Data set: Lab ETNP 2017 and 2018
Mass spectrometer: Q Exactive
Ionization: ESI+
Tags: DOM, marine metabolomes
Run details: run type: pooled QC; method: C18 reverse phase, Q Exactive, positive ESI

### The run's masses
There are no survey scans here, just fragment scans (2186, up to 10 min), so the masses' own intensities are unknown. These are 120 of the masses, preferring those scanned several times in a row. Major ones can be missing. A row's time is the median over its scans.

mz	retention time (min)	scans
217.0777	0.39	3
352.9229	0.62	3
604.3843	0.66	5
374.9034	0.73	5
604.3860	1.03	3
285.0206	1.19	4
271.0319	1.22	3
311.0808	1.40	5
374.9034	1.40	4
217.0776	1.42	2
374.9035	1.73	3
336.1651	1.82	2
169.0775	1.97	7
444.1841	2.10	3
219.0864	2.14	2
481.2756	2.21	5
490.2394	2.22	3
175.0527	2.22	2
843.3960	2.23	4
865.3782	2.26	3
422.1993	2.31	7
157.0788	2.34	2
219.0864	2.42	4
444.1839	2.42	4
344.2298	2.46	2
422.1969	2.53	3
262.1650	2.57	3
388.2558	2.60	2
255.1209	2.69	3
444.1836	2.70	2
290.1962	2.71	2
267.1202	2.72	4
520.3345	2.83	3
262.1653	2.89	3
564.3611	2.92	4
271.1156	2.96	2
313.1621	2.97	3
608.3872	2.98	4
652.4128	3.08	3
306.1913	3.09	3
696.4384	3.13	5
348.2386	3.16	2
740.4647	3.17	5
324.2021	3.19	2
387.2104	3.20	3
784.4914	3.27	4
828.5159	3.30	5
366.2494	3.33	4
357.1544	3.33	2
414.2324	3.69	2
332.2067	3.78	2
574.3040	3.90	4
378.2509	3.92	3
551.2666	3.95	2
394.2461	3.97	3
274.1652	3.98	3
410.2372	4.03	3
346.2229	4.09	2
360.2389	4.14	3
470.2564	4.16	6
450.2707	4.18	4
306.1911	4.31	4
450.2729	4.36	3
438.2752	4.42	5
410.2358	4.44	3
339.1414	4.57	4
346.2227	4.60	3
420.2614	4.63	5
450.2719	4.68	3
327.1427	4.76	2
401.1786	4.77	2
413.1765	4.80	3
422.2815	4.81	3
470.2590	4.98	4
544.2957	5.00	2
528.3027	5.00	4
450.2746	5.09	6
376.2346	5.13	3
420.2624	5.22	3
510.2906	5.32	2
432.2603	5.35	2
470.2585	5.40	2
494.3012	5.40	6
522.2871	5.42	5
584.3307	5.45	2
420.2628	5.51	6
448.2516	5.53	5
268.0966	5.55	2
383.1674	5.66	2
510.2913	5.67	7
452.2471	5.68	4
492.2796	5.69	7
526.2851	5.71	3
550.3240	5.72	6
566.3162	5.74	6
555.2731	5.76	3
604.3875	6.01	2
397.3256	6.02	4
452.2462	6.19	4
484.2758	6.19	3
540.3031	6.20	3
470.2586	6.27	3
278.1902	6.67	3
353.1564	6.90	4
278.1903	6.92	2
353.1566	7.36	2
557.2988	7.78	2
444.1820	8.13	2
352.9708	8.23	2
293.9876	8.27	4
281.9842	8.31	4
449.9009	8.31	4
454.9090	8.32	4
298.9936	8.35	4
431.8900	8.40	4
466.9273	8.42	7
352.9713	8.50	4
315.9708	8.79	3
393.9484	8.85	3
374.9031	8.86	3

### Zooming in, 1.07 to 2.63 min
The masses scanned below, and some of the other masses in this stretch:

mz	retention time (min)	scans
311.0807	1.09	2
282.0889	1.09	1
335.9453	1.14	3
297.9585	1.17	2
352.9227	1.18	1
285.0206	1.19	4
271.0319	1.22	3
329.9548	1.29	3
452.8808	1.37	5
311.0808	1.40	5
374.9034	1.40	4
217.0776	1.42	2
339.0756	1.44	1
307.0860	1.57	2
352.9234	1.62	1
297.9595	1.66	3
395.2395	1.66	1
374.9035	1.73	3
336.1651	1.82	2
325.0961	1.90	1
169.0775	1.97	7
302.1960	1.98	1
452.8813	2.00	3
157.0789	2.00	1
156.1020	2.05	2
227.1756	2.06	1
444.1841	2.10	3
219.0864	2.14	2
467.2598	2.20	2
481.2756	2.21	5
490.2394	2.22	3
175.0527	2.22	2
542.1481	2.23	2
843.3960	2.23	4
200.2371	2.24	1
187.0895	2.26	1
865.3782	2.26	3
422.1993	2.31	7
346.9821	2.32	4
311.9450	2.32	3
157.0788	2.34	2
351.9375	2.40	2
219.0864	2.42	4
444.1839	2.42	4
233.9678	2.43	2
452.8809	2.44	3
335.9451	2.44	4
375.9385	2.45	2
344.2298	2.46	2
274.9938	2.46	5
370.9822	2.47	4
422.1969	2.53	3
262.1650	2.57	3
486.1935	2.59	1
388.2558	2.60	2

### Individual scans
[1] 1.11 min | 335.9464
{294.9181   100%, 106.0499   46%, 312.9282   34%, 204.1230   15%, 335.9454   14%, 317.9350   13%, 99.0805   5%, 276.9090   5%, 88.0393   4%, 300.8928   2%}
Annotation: Reads as inorganic or metal-containing ion. Confidence 0.80.

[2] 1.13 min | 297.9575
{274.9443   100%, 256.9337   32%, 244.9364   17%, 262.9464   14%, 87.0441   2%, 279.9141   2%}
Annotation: Reads as inorganic or metal-containing ion. Confidence 0.80.

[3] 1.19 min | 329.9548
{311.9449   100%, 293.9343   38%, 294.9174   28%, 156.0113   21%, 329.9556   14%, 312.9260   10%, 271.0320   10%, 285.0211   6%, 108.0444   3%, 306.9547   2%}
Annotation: Reads as inorganic or metal-containing ion. Confidence 0.80.

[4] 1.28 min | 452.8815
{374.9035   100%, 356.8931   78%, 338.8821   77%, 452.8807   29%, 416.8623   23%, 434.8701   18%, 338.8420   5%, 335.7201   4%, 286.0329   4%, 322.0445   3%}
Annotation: Reads as inorganic or metal-containing ion. Confidence 0.80.

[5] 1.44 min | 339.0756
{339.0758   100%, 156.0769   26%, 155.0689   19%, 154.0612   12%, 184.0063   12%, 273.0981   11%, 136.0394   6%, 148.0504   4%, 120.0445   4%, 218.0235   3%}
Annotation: Tentatively COc1cc(NS(=O)(=O)c2ccc(NC=O)cc2)nc(OC)n1 or a related isomer (C13H14N4O5S, [M+H]+). Confidence 0.52. Likely class: Benzene and substituted derivatives.
Ranked candidates for C13H14N4O5S [M+H]+: COc1cc(NS(=O)(=O)c2ccc(NC=O)cc2)nc(OC)n1 31%; COc1cc(OC)nc(NS(=O)(=O)c2ccc(NC=O)cc2)n1 (in silico) 6%; other 63%
Annotated peaks: 120.0445 = C7H6NO+; 136.0394 = C7H6NO2+; 148.0504 = C7H6N3O+ loss of C6H9NO4S; 154.0612 = C6H8N3O2+ loss of C7H7NO3S; 155.0689 = C6H9N3O2+•; 156.0769 = C6H10N3O2+ loss of C7H5NO3S; 184.0063 = C7H6NO3S+ loss of C6H9N3O2; 218.0235 = C6H8N3O4S+ loss of C7H7NO; 273.0981 = C13H13N4O3+ loss of H2O2S; 339.0758 = C13H15N4O5S+ (precursor)

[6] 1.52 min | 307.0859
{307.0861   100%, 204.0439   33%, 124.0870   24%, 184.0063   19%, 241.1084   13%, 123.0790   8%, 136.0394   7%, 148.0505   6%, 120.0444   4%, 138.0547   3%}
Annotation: Tentatively Cc1cc(C)nc(NS(=O)(=O)c2ccc(NC=O)cc2)n1 or a related isomer (C13H14N4O3S, [M+H]+). Confidence 0.53. Likely class: Benzene and substituted derivatives.
Ranked candidates for C13H14N4O3S [M+H]+: Cc1cc(C)nc(NS(=O)(=O)c2ccc(NC=O)cc2)n1 43%; other 57%
Annotated peaks: 120.0444 = C7H6NO+ loss of C6H9N3O2S; 124.0870 = C6H10N3+ loss of C7H5NO3S; 136.0394 = C7H6NO2+ loss of C6H9N3OS; 138.0547 = C7H8NO2+ loss of C6H7N3OS; 148.0505 = C7H6N3O+ loss of C6H9NO2S; 184.0063 = C7H6NO3S+ loss of C6H9N3; 204.0439 = C6H10N3O3S+ loss of C7H5N; 241.1084 = C13H13N4O+ loss of H2O2S; 307.0861 = C13H15N4O3S+ (precursor)

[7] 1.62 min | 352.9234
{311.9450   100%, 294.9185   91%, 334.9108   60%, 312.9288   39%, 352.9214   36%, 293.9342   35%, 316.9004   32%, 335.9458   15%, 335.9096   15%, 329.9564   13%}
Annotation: Reads as inorganic or metal-containing ion. Confidence 0.80.

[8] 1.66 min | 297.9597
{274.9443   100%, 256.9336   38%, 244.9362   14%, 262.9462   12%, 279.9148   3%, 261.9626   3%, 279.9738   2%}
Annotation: Reads as inorganic or metal-containing ion. A better scan would help confirm this. Confidence 0.78.

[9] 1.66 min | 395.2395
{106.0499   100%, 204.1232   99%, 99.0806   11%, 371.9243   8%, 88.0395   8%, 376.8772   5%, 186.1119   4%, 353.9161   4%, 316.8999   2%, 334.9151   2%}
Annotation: Low-mass fragments fit 106.0499 C3H8NO3+, 99.0806 C6H11O+, 88.0395 C3H6NO2+. Formula candidates: C17H35N2O8+ 0.16.

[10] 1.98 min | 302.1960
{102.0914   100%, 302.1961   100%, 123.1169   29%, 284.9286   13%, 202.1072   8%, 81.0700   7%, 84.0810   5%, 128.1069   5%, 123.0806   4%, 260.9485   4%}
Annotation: Tentatively CC1(C)CC(OC(=O)CCC(=O)O)CC(C)(C)N1CCO or a related isomer (C15H27NO5, [M+H]+). Confidence 0.52.
Ranked candidates for C15H27NO5 [M+H]+: CC1(C)CC(OC(=O)CCC(=O)O)CC(C)(C)N1CCO 37%; CC1(C)CC(O)CC(C)(C)N1CCOC(=O)CCC(=O)O 5%; CCON1C(C)(C)CC(OC(=O)CCC(=O)O)CC1(C)C 4%; CC(O)N1C(C)(C)CC(OC(=O)CCC(=O)O)CC1(C)C 3%; other 51%
Annotated peaks: 81.0700 = C6H9+; 84.0810 = C5H10N+; 102.0914 = C5H12NO+; 123.1169 = C9H15+ loss of C6H13NO5; 128.1069 = C7H14NO+ loss of C8H14O4; 202.1072 = C9H16NO4+ loss of C6H12O; 302.1961 = C15H28NO5+ (precursor)

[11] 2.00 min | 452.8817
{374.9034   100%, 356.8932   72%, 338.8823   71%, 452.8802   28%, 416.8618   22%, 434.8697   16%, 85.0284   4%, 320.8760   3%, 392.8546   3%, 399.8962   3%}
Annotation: Reads as inorganic or metal-containing ion. Confidence 0.80.

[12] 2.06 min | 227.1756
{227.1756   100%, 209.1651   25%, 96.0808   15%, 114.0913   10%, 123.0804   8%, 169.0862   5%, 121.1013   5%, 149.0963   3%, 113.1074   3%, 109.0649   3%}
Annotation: Ion formula C12H23N2O2+; adduct and structure open. Confidence 0.98.
Annotated peaks: 96.0808 = C6H10N+ loss of C6H13NO2; 109.0649 = C7H9O+ loss of C5H14N2O; 113.1074 = C6H13N2+ loss of C6H10O2; 114.0913 = C6H12NO+ loss of C6H11NO; 149.0963 = C10H13O+; 209.1651 = C12H21N2O+ loss of H2O; 227.1756 = C12H23N2O2+ (precursor)

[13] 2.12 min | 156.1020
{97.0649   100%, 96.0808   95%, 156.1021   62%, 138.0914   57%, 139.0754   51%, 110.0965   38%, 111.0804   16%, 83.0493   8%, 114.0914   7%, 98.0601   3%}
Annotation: Ion formula C8H14NO2+; adduct and structure open. Confidence 1.00.
Annotated peaks: 83.0493 = C5H7O+ loss of C3H7NO; 96.0808 = C6H10N+ loss of C2H4O2; 97.0649 = C6H9O+ loss of C2H5NO; 110.0965 = C7H12N+ loss of CH2O2; 111.0804 = C7H11O+ loss of CH3NO; 114.0914 = C6H12NO+ loss of C2H2O; 138.0914 = C8H12NO+ loss of H2O; 139.0754 = C8H11O2+ loss of NH3; 156.1021 = C8H14NO2+ (precursor)

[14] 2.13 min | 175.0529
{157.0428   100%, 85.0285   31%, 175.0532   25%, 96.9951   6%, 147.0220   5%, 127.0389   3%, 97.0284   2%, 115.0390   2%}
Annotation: C6H11N2O2S+; most likely C6H10N2O2S as [M+H]+. No structure assigned. Confidence 0.78.
Annotated peaks: 85.0285 = C4H5O2+ loss of C2H6N2S; 147.0220 = C4H7N2O2S+ loss of C2H4; 157.0428 = C6H9N2OS+ loss of H2O; 175.0532 = C6H11N2O2S+ (precursor)

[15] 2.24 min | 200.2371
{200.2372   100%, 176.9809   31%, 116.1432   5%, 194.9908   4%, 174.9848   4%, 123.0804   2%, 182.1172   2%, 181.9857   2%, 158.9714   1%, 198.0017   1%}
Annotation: Best ion formula, uncertain: C13H30N+.

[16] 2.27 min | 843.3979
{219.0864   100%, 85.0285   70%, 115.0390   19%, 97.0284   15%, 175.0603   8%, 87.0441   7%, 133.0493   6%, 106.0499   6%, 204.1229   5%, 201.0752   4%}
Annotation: Low-mass fragments fit 115.0390 C5H7O3+, 106.0499 C3H8NO3+, 97.0284 C5H5O2+, 87.0441 C4H7O2+, 85.0285 C4H5O2+.

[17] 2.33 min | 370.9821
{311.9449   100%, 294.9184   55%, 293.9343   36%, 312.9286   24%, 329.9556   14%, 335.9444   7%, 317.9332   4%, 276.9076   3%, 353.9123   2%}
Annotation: Reads as inorganic or metal-containing ion. Confidence 0.80.

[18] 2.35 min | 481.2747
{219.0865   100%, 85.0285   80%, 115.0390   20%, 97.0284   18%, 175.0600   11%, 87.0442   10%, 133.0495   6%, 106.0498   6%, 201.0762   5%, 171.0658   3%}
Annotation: Low-mass fragments fit 133.0495 C5H9O4+, 115.0390 C5H7O3+, 106.0498 C3H8NO3+, 97.0284 C5H5O2+, 87.0442 C4H7O2+, 85.0285 C4H5O2+.

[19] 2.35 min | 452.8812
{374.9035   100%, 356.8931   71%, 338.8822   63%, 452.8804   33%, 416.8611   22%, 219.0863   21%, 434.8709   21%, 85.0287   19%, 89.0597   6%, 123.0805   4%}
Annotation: Reads as inorganic or metal-containing ion. Confidence 0.80.

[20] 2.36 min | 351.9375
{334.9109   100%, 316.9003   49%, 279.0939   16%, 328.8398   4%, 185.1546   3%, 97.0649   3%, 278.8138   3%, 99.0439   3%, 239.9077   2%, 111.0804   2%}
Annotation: Reads as inorganic or metal-containing ion. Confidence 0.80.

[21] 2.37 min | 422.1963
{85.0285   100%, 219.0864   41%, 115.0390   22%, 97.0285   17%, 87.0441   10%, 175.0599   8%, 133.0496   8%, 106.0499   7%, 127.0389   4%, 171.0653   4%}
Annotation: Low-mass fragments fit 133.0496 C5H9O4+, 115.0390 C5H7O3+, 106.0499 C3H8NO3+, 97.0285 C5H5O2+, 87.0441 C4H7O2+, 85.0285 C4H5O2+. Formula candidates: C17H32N3O7S+ 0.28.

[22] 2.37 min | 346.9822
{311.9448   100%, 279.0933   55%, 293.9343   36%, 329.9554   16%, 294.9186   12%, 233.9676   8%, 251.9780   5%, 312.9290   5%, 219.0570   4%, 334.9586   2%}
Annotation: Reads as inorganic or metal-containing ion. Confidence 0.80.

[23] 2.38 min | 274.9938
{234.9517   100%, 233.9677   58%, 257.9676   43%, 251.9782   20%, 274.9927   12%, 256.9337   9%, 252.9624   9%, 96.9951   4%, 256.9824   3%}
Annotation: Reads as inorganic or metal-containing ion. Confidence 0.80.

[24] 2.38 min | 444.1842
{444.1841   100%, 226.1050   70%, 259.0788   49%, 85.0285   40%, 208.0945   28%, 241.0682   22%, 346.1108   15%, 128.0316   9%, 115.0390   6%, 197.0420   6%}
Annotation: C18H31NNaO10+; most likely C18H31NO10 as [M+Na]+. No structure assigned. Confidence 0.78.
Annotated peaks: 85.0285 = C4H5O2+; 115.0390 = C5H7O3+; 128.0316 = C3H7NNaO3+; 197.0420 = C7H10NaO5+; 208.0945 = C9H15NNaO3+; 226.1050 = C9H17NNaO4+; 241.0682 = C9H14NaO6+; 259.0788 = C9H16NaO7+ loss of C9H15NO3; 346.1108 = C12H21NNaO9+ loss of C6H10O; 444.1841 = C18H31NNaO10+ (precursor)

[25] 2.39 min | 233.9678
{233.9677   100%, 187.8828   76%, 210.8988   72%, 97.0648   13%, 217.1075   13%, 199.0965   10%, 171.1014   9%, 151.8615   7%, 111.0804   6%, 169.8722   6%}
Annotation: Unassigned.

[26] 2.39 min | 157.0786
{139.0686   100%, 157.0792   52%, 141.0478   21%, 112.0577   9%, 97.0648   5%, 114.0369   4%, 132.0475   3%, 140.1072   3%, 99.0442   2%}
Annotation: Losses from the precursor: H2O to 139.0686.

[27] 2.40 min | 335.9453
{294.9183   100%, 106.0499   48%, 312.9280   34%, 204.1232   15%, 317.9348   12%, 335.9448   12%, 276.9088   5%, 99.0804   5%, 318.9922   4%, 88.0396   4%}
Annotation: Reads as inorganic or metal-containing ion. Confidence 0.80.

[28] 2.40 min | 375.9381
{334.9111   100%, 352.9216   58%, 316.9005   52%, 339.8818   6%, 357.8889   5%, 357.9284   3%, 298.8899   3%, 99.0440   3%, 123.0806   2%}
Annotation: Reads as inorganic or metal-containing ion. Confidence 0.80.

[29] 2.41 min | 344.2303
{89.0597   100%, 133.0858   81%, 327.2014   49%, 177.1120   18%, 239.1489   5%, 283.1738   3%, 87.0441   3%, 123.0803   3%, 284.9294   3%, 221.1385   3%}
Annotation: Low-mass fragments fit 133.0858 C6H13O3+, 89.0597 C4H9O2+.

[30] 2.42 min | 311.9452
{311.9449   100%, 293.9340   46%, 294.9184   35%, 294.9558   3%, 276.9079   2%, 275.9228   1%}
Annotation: Reads as inorganic or metal-containing ion. Confidence 0.80.

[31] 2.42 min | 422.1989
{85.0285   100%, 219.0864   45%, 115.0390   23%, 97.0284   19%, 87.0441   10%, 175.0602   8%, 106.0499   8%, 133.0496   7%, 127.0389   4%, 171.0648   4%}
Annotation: Low-mass fragments fit 133.0496 C5H9O4+, 115.0390 C5H7O3+, 106.0499 C3H8NO3+, 97.0284 C5H5O2+, 87.0441 C4H7O2+, 85.0285 C4H5O2+.

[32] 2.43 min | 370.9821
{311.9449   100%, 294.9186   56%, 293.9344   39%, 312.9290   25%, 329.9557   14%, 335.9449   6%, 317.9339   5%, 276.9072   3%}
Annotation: Reads as inorganic or metal-containing ion. Confidence 0.80.

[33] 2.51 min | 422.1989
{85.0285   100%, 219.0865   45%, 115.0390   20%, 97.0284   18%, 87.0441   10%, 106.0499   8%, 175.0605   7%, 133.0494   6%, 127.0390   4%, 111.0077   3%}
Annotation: Low-mass fragments fit 115.0390 C5H7O3+, 106.0499 C3H8NO3+, 97.0284 C5H5O2+, 87.0441 C4H7O2+, 85.0285 C4H5O2+.

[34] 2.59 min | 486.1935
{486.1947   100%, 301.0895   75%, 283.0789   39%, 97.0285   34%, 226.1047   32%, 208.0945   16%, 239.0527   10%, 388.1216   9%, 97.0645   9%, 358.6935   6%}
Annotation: Low-mass fragments fit 97.0645 C6H9O+, 97.0285 C5H5O2+. Formula candidates: C20H33NNaO11+ 0.39.

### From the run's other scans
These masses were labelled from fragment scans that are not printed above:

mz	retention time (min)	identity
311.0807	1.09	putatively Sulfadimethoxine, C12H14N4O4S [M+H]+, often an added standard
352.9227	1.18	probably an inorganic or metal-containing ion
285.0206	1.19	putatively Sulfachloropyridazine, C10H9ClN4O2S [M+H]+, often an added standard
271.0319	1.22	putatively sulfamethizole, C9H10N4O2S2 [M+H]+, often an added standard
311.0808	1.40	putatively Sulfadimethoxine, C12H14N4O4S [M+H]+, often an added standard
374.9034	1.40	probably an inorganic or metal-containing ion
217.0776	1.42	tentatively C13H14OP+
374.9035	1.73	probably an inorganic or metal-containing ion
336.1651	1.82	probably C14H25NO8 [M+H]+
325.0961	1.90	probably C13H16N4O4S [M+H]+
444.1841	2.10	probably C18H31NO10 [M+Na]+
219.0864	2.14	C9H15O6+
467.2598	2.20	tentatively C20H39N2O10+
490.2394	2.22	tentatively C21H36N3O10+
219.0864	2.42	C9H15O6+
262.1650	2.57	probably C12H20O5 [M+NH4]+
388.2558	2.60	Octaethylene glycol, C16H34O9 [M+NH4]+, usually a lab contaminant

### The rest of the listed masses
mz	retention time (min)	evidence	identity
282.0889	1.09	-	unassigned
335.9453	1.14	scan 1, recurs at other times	probably an inorganic or metal-containing ion (perhaps background, or a peak's tail)
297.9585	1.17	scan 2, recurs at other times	probably an inorganic or metal-containing ion (perhaps background, or a peak's tail)
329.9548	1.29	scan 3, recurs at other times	probably an inorganic or metal-containing ion (perhaps background, or a peak's tail)
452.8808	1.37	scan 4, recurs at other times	probably an inorganic or metal-containing ion (perhaps background, or a peak's tail)
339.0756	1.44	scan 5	tentatively COc1cc(NS(=O)(=O)c2ccc(NC=O)cc2)nc(OC)n1 or an isomer, C13H14N4O5S [M+H]+
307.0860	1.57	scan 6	tentatively Cc1cc(C)nc(NS(=O)(=O)c2ccc(NC=O)cc2)n1 or an isomer, C13H14N4O3S [M+H]+
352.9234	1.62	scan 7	probably an inorganic or metal-containing ion
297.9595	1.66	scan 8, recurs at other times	probably an inorganic or metal-containing ion (perhaps background, or a peak's tail)
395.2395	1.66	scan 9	unassigned
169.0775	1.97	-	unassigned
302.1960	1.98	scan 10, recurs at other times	tentatively CC1(C)CC(OC(=O)CCC(=O)O)CC(C)(C)N1CCO or an isomer, C15H27NO5 [M+H]+, usually a lab contaminant (perhaps background, or a peak's tail)
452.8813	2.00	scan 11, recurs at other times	probably an inorganic or metal-containing ion (perhaps background, or a peak's tail)
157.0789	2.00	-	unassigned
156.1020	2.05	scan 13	C8H14NO2+
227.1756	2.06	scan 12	C12H23N2O2+
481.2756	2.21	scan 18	unassigned
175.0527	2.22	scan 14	probably C6H10N2O2S [M+H]+
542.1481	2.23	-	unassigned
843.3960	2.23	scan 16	unassigned
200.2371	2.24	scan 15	tentatively C13H30N+
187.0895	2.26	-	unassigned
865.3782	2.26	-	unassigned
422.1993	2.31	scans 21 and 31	unassigned
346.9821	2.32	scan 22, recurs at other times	probably an inorganic or metal-containing ion (perhaps background, or a peak's tail)
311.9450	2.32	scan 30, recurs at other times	probably an inorganic or metal-containing ion (perhaps background, or a peak's tail)
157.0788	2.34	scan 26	unassigned
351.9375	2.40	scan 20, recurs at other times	probably an inorganic or metal-containing ion (perhaps background, or a peak's tail)
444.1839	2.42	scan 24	probably C18H31NO10 [M+Na]+
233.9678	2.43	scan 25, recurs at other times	unassigned (perhaps background, or a peak's tail)
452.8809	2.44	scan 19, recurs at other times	probably an inorganic or metal-containing ion (perhaps background, or a peak's tail)
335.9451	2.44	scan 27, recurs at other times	probably an inorganic or metal-containing ion (perhaps background, or a peak's tail)
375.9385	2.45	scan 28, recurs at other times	probably an inorganic or metal-containing ion (perhaps background, or a peak's tail)
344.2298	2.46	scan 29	unassigned
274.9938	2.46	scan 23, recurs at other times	probably an inorganic or metal-containing ion (perhaps background, or a peak's tail)
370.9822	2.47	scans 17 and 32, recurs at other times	probably an inorganic or metal-containing ion (perhaps background, or a peak's tail)
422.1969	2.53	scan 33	unassigned
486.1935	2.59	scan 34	unassigned